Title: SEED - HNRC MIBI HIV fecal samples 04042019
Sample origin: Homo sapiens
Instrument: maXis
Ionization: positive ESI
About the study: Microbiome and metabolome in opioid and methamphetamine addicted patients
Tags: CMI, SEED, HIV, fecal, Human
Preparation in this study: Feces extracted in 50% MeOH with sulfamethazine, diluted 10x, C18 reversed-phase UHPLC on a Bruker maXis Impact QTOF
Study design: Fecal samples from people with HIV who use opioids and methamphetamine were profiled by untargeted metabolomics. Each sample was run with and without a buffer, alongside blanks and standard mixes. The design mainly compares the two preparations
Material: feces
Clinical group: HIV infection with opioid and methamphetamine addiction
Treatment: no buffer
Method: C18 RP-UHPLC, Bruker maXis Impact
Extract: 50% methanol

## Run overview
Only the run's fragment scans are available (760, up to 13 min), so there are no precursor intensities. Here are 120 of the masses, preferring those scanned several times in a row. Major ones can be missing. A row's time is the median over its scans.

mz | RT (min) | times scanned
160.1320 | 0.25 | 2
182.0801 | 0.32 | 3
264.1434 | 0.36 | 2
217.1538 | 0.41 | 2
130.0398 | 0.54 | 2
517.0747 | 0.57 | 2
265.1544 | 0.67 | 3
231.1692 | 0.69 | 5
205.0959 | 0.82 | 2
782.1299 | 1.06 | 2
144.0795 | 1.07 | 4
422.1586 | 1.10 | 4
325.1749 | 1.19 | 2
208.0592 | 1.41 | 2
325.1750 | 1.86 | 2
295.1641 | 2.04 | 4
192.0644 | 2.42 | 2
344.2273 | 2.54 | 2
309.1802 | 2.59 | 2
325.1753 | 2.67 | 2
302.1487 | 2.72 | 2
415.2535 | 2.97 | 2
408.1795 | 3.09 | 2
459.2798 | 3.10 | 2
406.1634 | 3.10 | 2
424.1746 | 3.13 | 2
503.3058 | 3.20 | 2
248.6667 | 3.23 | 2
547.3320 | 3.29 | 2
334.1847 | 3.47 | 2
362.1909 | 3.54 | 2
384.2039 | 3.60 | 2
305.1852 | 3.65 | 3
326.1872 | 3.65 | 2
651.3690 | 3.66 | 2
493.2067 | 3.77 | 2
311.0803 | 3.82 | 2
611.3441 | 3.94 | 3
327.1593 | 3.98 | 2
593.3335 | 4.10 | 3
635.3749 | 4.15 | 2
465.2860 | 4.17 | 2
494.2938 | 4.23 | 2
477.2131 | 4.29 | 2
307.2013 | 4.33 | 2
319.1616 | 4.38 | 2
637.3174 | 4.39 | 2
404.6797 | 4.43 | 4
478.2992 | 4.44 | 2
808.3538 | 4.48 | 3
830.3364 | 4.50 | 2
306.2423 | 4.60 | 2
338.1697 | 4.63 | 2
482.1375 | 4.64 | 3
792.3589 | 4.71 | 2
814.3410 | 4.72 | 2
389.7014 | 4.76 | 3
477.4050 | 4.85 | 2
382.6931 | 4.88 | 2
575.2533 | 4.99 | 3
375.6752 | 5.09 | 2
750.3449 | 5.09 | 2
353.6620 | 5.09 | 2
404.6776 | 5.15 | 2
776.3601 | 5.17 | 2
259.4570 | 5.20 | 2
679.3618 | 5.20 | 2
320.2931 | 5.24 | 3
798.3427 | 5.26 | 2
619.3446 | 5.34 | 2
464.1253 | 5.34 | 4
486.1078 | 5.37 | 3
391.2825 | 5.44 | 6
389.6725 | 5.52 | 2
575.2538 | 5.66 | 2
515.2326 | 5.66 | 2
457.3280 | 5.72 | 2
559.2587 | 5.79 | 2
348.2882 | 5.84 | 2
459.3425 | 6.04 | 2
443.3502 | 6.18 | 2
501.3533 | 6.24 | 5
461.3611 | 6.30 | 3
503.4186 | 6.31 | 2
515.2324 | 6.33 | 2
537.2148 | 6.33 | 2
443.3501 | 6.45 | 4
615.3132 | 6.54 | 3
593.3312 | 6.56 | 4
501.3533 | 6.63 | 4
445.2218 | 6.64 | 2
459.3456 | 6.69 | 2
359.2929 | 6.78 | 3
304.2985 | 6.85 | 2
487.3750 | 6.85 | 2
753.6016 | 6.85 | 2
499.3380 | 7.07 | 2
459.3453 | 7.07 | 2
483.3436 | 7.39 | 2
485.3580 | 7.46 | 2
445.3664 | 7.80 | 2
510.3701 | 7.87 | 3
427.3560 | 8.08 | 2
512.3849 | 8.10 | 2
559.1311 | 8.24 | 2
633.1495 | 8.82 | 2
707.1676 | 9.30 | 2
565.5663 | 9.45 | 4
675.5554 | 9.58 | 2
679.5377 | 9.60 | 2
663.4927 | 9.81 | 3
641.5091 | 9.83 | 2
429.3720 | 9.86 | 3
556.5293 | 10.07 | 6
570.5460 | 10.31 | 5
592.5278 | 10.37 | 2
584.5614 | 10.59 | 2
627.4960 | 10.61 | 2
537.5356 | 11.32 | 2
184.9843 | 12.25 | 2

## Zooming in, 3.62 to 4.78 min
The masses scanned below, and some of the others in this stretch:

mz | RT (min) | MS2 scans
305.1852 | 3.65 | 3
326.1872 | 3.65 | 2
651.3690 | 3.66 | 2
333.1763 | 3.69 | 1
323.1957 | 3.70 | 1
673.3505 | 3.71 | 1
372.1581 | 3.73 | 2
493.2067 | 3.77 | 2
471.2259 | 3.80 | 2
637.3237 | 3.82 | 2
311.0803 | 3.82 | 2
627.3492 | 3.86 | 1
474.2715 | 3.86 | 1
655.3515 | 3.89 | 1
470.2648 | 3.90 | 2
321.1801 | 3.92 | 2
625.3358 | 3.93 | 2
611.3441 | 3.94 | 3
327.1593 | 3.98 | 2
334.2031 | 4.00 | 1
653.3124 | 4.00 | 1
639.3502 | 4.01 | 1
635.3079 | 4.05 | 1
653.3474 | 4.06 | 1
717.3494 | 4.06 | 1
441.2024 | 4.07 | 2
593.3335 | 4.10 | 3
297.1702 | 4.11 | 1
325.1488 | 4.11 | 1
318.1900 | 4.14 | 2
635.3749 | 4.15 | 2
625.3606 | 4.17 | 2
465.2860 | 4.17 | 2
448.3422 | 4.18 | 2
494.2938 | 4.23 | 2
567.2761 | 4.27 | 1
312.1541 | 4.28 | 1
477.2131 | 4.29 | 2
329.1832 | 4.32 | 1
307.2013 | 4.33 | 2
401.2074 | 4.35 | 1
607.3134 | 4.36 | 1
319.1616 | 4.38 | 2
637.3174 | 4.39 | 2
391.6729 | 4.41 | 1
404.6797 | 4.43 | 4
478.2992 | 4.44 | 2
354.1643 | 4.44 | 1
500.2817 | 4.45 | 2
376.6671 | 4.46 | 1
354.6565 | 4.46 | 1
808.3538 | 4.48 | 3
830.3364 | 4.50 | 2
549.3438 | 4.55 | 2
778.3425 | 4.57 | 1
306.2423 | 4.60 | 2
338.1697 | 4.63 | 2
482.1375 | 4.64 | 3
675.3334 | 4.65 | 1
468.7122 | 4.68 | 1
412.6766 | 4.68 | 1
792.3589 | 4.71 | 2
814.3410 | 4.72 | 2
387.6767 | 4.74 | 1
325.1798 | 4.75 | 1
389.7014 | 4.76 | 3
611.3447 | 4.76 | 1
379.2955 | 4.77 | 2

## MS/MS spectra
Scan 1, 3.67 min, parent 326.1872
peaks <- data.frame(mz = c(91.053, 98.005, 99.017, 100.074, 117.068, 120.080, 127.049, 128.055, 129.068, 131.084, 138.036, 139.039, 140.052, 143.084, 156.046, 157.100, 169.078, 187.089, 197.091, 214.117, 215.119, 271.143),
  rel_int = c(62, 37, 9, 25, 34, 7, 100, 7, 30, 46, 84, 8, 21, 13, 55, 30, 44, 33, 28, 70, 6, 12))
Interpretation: By mass alone: 157.100 C12H13+, 143.084 C11H11+, 131.084 C10H11+, 129.068 C10H9+, 120.080 C8H10N+, 117.068 C9H9+, 99.017 C3H3N2O2+, 91.053 C7H7+. Possible markers: 91.053 (benzyl or tropylium). No formula scored well. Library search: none.

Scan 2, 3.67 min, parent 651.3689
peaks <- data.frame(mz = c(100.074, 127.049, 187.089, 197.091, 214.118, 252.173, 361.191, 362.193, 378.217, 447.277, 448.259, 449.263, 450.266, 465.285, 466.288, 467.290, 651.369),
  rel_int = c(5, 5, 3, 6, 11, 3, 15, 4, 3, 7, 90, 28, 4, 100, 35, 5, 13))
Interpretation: Likely formula C35H50N6O4S ([M+H]+, ion C35H51N6O4S+). Confidence 0.90.
Candidates for C35H50N6O4S [M+H]+, with the chance of each: CC(CO)c1nc(CN(C)C(=O)NC(CCN2CCOCC2)C(=O)NC(CCC(N)Cc2ccccc2)Cc2ccccc2)cs1 (0.27); CN(Cc1csc(C(C)(C)O)n1)C(=O)NC(CCN1CCOCC1)C(=O)NC(CCC(N)Cc1ccccc1)Cc1ccccc1 (0.07); not listed (0.66)
Peak formulas, by exact mass: 651.369 C35H51N6O4S+ precursor; 361.191 C20H29N2O2S+; 197.091 C9H13N2O3+; 127.049 C5H7N2O2+; 100.074 C5H10NO+

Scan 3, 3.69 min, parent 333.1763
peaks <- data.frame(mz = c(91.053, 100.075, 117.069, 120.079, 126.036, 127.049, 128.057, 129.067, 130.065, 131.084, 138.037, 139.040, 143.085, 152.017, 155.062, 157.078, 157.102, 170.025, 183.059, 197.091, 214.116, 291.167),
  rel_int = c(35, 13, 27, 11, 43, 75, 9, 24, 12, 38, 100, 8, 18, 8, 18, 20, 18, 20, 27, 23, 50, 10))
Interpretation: By mass alone: 131.084 C10H11+, 130.065 C9H8N+, 117.069 C9H9+. No formula scored well. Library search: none.

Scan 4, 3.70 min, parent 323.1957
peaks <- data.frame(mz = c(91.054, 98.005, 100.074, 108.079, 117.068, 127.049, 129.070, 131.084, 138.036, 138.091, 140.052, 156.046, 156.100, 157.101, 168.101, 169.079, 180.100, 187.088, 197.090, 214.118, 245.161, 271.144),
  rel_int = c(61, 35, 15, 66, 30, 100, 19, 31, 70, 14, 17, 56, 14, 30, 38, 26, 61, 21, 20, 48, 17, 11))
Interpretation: Best ion formula, uncertain: C17H27N2O4+. This ion alone may not settle the call. Confidence 0.83.
Peak formulas, by exact mass: 245.161 C15H21N2O+; 197.090 C9H13N2O3+; 180.100 C10H14NO2+; 168.101 C9H14NO2+; 156.100 C8H14NO2+; 138.091 C8H12NO+; 131.084 C10H11+; 129.070 C10H9+; 127.049 C5H7N2O2+; 117.068 C9H9+; 108.079 C7H10N+; 100.074 C5H10NO+; 91.054 C7H7+

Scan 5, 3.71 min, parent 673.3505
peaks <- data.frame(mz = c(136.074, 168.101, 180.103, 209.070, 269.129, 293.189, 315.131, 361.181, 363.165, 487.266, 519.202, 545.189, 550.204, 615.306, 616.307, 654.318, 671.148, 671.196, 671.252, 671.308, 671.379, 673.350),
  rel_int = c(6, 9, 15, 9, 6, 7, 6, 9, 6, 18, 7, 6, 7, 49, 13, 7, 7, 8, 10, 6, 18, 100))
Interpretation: Elutes with scan 2, and together they fit one molecule, C35H50N6O4S, as [M+H]+ there and [M+Na]+ here. That would make the ion C35H50N6NaO4S+.
Peak formulas, by exact mass: 673.350 C35H50N6NaO4S+ precursor; 545.189 C26H30N6NaO4S+; 180.103 C7H18NO2S+; 168.101 C9H14NO2+; 136.074 C8H10NO+

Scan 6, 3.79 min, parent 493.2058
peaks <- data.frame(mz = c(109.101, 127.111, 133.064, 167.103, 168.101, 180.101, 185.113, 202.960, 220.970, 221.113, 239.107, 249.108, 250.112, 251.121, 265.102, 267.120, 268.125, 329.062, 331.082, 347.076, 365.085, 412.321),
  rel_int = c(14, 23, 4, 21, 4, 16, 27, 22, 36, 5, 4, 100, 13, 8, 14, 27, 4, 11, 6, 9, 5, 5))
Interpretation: Best ion formula, uncertain: C20H38NaO10S+. Confidence 0.74.
Peak formulas, by exact mass: 365.085 C12H22NaO9S+; 347.076 C12H20NaO8S+; 267.120 C14H19O5+; 251.121 C12H20NaO4+; 221.113 C11H18NaO3+; 220.970 C4H6NaO7S+; 202.960 C4H4NaO6S+; 185.113 C8H18NaO3+; 167.103 C8H16NaO2+; 133.064 C9H9O+; 127.111 C8H15O+; 109.101 C8H13+

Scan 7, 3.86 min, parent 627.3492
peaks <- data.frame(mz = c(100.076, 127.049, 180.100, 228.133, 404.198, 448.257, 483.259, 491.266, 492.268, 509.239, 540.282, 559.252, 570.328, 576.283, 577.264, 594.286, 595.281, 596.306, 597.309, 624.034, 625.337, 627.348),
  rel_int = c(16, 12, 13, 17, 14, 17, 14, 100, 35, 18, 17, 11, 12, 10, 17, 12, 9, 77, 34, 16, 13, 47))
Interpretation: Precursor loses CH5N to 596.306. By mass alone: 100.076 C5H10NO+. No formula scored well. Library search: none.

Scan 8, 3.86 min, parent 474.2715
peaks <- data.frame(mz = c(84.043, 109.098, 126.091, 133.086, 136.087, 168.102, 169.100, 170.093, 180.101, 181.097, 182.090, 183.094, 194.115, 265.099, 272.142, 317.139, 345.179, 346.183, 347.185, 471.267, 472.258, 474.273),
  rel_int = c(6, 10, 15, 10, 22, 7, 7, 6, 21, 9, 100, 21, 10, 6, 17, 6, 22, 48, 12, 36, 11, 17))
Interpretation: By mass alone: 169.100 C13H13+, 126.091 C7H12NO+, 84.043 C4H6NO+. No formula scored well. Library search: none.

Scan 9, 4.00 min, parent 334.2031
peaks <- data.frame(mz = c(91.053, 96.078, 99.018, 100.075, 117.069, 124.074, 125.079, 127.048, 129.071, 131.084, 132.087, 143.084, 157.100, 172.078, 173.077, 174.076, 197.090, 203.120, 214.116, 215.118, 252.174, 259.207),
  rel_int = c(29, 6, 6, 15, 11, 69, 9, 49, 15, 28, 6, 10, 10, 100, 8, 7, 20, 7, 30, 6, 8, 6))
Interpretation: By mass alone: 157.100 C12H13+, 143.084 C11H11+, 131.084 C10H11+, 127.048 C5H7N2O2+, 117.069 C9H9+, 99.018 C3H3N2O2+, 91.053 C7H7+. Possible markers: 91.053 (benzyl or tropylium). No formula scored well. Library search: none.

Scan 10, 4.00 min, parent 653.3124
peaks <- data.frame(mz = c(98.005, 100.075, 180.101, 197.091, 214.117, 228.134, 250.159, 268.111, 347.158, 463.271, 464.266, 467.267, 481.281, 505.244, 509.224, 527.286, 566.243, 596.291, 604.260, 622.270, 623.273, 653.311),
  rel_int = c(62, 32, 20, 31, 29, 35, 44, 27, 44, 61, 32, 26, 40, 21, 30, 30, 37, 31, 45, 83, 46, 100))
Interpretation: Precursor loses CH5N to 622.270. No formula scored well. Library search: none.

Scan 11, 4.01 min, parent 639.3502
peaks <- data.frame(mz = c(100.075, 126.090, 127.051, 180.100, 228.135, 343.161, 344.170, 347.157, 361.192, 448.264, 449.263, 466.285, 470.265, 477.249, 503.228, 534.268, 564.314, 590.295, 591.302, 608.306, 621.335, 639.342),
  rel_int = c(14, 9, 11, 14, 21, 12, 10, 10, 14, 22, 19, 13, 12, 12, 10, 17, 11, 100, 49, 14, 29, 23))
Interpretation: Precursor loses H2O to 621.335, CH5N to 608.306, C2H5NO2 to 564.314. By mass alone: 100.075 C5H10NO+. No formula scored well. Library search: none.

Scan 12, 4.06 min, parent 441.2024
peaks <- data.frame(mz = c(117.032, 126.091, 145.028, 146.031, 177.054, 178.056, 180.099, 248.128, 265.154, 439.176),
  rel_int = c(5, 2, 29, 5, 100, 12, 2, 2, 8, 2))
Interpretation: Tentative: Diferuloyl putrescine (C24H28N2O6, [M+H]+), COc1cc(C=CC(=O)NCCCCNC(=O)C=Cc2ccc(O)c(OC)c2)ccc1O, or a close isomer.
Peak formulas, by exact mass: 265.154 C19H21O+; 177.054 C10H9O3+; 145.028 C9H5O2+; 117.032 C8H5O+

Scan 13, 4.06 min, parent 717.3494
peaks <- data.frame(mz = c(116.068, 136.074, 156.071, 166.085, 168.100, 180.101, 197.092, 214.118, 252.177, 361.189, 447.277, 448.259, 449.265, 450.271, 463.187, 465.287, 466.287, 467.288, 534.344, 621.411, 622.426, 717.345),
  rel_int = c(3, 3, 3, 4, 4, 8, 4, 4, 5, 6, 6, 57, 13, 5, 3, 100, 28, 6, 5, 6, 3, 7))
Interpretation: Candidate ion formulas, none certain: C40H53N4O4S2+ 0.09. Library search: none.

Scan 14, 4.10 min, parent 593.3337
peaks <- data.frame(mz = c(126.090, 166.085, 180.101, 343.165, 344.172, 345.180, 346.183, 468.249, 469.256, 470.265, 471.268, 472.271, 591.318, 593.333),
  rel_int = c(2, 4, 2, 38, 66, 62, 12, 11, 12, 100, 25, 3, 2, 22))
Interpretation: Likely formula C33H44N4O6 ([M+H]+, ion C33H45N4O6+). Confidence 0.99.
Candidates for C33H44N4O6 [M+H]+, with the chance of each: Urobilinogen, CCC1=C(C)C(Cc2[nH]c(Cc3[nH]c(CC4NC(=O)C(C)=C4CC)c(C)c3CCC(=O)O)c(CCC(=O)O)c2C)NC1=O (0.49); CCC1=C(C)C(Cc2[nH]c(Cc3[nH]c(CC4NC(=O)C(CC)=C4C)c(C)c3CCC(=O)O)c(CCC(=O)O)c2C)NC1=O (0.03); CCC=C(C)C(Cc1[nH]c(C=C2N=C(CC3NC(=O)C(C)=C3CC)C(C)=C2CCC(=O)O)c(CCC(=O)O)c1C)NC=O (0.03); not listed (0.45)
Peak formulas, by exact mass: 593.333 C33H45N4O6+ precursor; 470.265 C31H36NO3+; 469.256 C28H37O6+; 468.249 C31H34NO3+; 344.172 C22H22N3O+; 343.165 C24H23O2+

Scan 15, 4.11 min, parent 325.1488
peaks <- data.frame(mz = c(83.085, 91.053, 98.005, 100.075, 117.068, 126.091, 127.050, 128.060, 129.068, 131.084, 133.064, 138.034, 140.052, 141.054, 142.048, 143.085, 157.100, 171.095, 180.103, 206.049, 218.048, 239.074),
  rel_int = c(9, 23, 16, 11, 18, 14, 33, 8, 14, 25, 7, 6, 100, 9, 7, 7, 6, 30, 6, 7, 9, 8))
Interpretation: By mass alone: 157.100 C12H13+, 142.048 C6H8NO3+, 131.084 C10H11+, 126.091 C7H12NO+, 83.085 C6H11+. No formula scored well. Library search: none.

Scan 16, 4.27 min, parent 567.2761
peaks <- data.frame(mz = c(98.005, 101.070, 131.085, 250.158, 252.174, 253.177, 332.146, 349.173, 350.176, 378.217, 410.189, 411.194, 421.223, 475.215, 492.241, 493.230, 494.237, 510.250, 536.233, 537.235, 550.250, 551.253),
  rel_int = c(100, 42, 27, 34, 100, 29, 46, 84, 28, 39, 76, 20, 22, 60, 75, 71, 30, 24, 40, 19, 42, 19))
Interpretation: Precursor loses CH5N to 536.233, C2H5NO2 to 492.241. By mass alone: 131.085 C10H11+, 101.070 C4H9N2O+. No formula scored well. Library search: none.

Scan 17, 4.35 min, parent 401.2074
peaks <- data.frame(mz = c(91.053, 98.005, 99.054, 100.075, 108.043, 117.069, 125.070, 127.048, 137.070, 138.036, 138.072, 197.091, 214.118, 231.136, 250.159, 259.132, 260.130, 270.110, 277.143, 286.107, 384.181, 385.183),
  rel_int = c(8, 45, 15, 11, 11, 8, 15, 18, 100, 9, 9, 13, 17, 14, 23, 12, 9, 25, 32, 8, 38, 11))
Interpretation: Precursor loses NH3 to 384.181. Candidate ion formulas, none certain: C19H33N2O5S+ 0.58. Under C19H33N2O5S+: fragments: 384.181 C19H30NO5S+, 286.107 C13H20NO4S+, 277.143 C13H25O4S+, 260.130 C12H22NO3S+, 231.136 C15H19O2+, 197.091 C9H13N2O3+, 138.036 C7H8NS+, 137.070 C7H9N2O+, 127.048 C5H7N2O2+, 125.070 C6H9N2O+, 117.069 C9H9+, 108.043 C6H6NO+, 100.075 C5H10NO+, 99.054 C4H7N2O+, 98.005 C4H4NS+, 91.053 C7H7+. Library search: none.

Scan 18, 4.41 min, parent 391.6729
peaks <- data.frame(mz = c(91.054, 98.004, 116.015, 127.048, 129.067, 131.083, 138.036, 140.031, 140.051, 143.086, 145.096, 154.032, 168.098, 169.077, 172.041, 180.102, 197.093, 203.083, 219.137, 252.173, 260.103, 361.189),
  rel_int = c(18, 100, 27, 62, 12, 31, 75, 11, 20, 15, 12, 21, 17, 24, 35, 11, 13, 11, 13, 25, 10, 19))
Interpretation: By mass alone: 127.048 C5H7N2O2+, 91.054 C7H7+. Possible markers: 91.054 (benzyl or tropylium). No formula scored well. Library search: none.

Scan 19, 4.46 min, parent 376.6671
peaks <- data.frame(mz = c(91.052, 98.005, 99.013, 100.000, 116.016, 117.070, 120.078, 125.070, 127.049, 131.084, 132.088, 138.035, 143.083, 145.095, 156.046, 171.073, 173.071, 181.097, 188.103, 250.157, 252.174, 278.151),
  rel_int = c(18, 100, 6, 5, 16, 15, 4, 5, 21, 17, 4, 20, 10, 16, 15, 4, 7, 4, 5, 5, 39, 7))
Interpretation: By mass alone: 145.095 C6H13N2O2+, 131.084 C10H11+, 127.049 C5H7N2O2+, 117.070 C9H9+. No formula scored well. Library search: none.

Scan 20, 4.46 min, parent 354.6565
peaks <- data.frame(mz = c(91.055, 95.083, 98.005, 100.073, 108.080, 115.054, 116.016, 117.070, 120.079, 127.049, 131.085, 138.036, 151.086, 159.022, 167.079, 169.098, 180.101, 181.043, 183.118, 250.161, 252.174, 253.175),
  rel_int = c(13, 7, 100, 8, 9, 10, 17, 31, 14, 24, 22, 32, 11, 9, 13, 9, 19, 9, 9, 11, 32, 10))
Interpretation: By mass alone: 131.085 C10H11+, 117.070 C9H9+, 108.080 C7H10N+. No formula scored well. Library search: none.

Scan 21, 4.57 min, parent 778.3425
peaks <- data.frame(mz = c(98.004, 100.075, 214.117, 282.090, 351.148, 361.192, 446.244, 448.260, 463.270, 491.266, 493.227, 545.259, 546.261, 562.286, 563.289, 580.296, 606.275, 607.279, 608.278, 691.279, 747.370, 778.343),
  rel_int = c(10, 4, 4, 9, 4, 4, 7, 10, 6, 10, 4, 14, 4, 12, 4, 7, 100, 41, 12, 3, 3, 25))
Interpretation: Likely formula C39H51N7O6S2 ([M+H]+, ion C39H52N7O6S2+). Confidence 0.70. Likely class: Carboxylic acids and derivatives. A better scan would help confirm this.
Peak formulas, by exact mass: 778.343 C39H52N7O6S2+ precursor; 98.004 C4H4NS+

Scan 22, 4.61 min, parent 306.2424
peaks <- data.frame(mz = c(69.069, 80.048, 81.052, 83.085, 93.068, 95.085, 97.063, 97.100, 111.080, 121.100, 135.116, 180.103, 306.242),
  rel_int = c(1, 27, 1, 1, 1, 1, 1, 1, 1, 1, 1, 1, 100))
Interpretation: Composition C19H32NO2+; not identified further. Confidence 1.00.
Peak formulas, by exact mass: 306.242 C19H32NO2+ precursor; 97.100 C7H13+; 83.085 C6H11+; 80.048 C5H6N+

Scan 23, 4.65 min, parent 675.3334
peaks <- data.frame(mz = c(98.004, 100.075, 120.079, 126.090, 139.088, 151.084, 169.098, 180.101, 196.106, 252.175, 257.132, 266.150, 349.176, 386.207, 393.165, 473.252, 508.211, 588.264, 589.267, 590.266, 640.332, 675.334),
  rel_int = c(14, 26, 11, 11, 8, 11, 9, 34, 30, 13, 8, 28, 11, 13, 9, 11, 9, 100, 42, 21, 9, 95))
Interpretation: By mass alone: 120.079 C8H10N+, 100.075 C5H10NO+. No formula scored well. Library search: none.

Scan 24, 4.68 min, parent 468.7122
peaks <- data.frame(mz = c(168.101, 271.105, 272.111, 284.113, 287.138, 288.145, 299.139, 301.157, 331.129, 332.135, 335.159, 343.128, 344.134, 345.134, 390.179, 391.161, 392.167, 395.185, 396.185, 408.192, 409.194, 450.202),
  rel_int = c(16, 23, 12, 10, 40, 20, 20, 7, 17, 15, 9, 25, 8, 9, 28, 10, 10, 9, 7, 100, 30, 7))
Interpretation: By mass alone: 168.101 C9H14NO2+. No formula scored well. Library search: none.

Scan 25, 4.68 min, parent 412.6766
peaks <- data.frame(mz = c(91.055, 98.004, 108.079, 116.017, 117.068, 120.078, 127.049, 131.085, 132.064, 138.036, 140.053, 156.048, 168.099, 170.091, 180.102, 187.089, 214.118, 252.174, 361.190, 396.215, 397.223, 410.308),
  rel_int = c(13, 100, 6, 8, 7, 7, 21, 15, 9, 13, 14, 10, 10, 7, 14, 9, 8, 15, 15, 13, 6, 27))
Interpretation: By mass alone: 132.064 C5H10NO3+, 131.085 C10H11+, 117.068 C9H9+. No formula scored well. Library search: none.

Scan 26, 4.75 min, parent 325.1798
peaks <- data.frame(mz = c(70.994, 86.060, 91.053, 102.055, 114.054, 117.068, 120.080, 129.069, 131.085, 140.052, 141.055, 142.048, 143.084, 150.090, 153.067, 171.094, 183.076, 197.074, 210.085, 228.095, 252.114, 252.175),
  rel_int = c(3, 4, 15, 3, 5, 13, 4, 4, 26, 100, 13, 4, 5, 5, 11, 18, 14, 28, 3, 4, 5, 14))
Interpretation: By mass alone: 131.085 C10H11+, 117.068 C9H9+, 114.054 C5H8NO2+, 91.053 C7H7+. No formula scored well. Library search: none.

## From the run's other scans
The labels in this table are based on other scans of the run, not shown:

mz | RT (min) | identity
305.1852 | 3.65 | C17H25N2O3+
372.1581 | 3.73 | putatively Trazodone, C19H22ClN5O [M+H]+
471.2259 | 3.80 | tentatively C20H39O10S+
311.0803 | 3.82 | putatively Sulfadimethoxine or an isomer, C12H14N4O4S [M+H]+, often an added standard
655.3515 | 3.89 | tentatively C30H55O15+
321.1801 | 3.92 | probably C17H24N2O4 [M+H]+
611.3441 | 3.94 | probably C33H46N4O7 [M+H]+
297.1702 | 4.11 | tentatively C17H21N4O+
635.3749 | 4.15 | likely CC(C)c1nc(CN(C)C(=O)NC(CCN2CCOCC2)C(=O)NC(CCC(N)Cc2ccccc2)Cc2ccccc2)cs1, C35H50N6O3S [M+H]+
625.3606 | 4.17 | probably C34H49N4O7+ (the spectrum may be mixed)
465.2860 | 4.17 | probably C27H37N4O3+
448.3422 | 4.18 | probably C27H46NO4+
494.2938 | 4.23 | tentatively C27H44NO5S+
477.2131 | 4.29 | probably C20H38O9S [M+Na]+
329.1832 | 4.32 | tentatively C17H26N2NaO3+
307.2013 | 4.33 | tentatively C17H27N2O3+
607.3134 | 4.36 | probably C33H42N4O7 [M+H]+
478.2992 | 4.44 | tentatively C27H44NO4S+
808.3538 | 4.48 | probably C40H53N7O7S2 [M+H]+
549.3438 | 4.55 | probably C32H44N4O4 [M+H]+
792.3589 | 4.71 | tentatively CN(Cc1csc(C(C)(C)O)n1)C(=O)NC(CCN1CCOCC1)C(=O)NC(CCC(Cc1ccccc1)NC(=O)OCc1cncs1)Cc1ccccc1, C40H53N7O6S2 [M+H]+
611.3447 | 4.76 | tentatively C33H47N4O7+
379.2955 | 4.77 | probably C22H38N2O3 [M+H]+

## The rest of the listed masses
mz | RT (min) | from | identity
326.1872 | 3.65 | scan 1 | unassigned
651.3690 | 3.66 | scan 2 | probably C35H50N6O4S [M+H]+
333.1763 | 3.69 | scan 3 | unassigned
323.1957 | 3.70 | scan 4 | tentatively C17H27N2O4+
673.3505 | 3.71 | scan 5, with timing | probably [M+Na]+ of the molecule that gives 651.3690 (C35H50N6O4S)
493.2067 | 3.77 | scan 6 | tentatively C20H38NaO10S+
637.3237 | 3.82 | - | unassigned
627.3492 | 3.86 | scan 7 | unassigned
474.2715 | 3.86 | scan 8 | unassigned
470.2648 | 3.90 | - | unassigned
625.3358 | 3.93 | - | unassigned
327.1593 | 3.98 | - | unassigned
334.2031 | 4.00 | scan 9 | unassigned
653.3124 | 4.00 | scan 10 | unassigned
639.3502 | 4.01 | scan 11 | unassigned
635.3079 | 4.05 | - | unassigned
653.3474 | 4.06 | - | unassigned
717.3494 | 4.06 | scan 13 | unassigned
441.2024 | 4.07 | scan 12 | tentatively Diferuloyl putrescine or an isomer, C24H28N2O6 [M+H]+
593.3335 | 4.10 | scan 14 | probably C33H44N4O6 [M+H]+
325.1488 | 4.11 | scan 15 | unassigned
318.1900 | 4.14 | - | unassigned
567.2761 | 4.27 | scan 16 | unassigned
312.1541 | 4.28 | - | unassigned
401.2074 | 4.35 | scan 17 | unassigned
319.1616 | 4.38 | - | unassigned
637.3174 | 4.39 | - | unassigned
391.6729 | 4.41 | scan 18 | unassigned
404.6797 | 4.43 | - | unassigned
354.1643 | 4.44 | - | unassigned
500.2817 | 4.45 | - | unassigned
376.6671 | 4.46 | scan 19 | unassigned
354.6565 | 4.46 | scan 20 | unassigned
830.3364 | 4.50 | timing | probably [M+Na]+ of the molecule that gives 808.3538 (C40H53N7O7S2)
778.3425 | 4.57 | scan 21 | probably C39H51N7O6S2 [M+H]+
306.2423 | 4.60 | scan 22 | C19H32NO2+
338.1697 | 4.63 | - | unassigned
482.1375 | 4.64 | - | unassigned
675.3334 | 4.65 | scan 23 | unassigned
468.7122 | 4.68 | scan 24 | unassigned
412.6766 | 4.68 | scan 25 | unassigned
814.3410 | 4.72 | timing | probably [M+Na]+ of the molecule that gives 792.3589 (C40H53N7O6S2)
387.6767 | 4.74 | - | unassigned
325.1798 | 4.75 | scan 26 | unassigned
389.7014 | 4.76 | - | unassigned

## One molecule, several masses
- At 3.66 min, 2 masses probably come from one molecule, C35H50N6O4S: 651.3690 [M+H]+ and 673.3505 [M+Na]+.
- At 4.48 min, 2 masses probably come from one molecule, C40H53N7O7S2: 808.3538 [M+H]+ and 830.3364 [M+Na]+.
- At 4.71 min, 2 masses probably come from one molecule, tentatively CN(Cc1csc(C(C)(C)O)n1)C(=O)NC(CCN1CCOCC1)C(=O)NC(CCC(Cc1ccccc1)NC(=O)OCc1cncs1)Cc1ccccc1 (C40H53N7O6S2): 792.3589 [M+H]+ and 814.3410 [M+Na]+.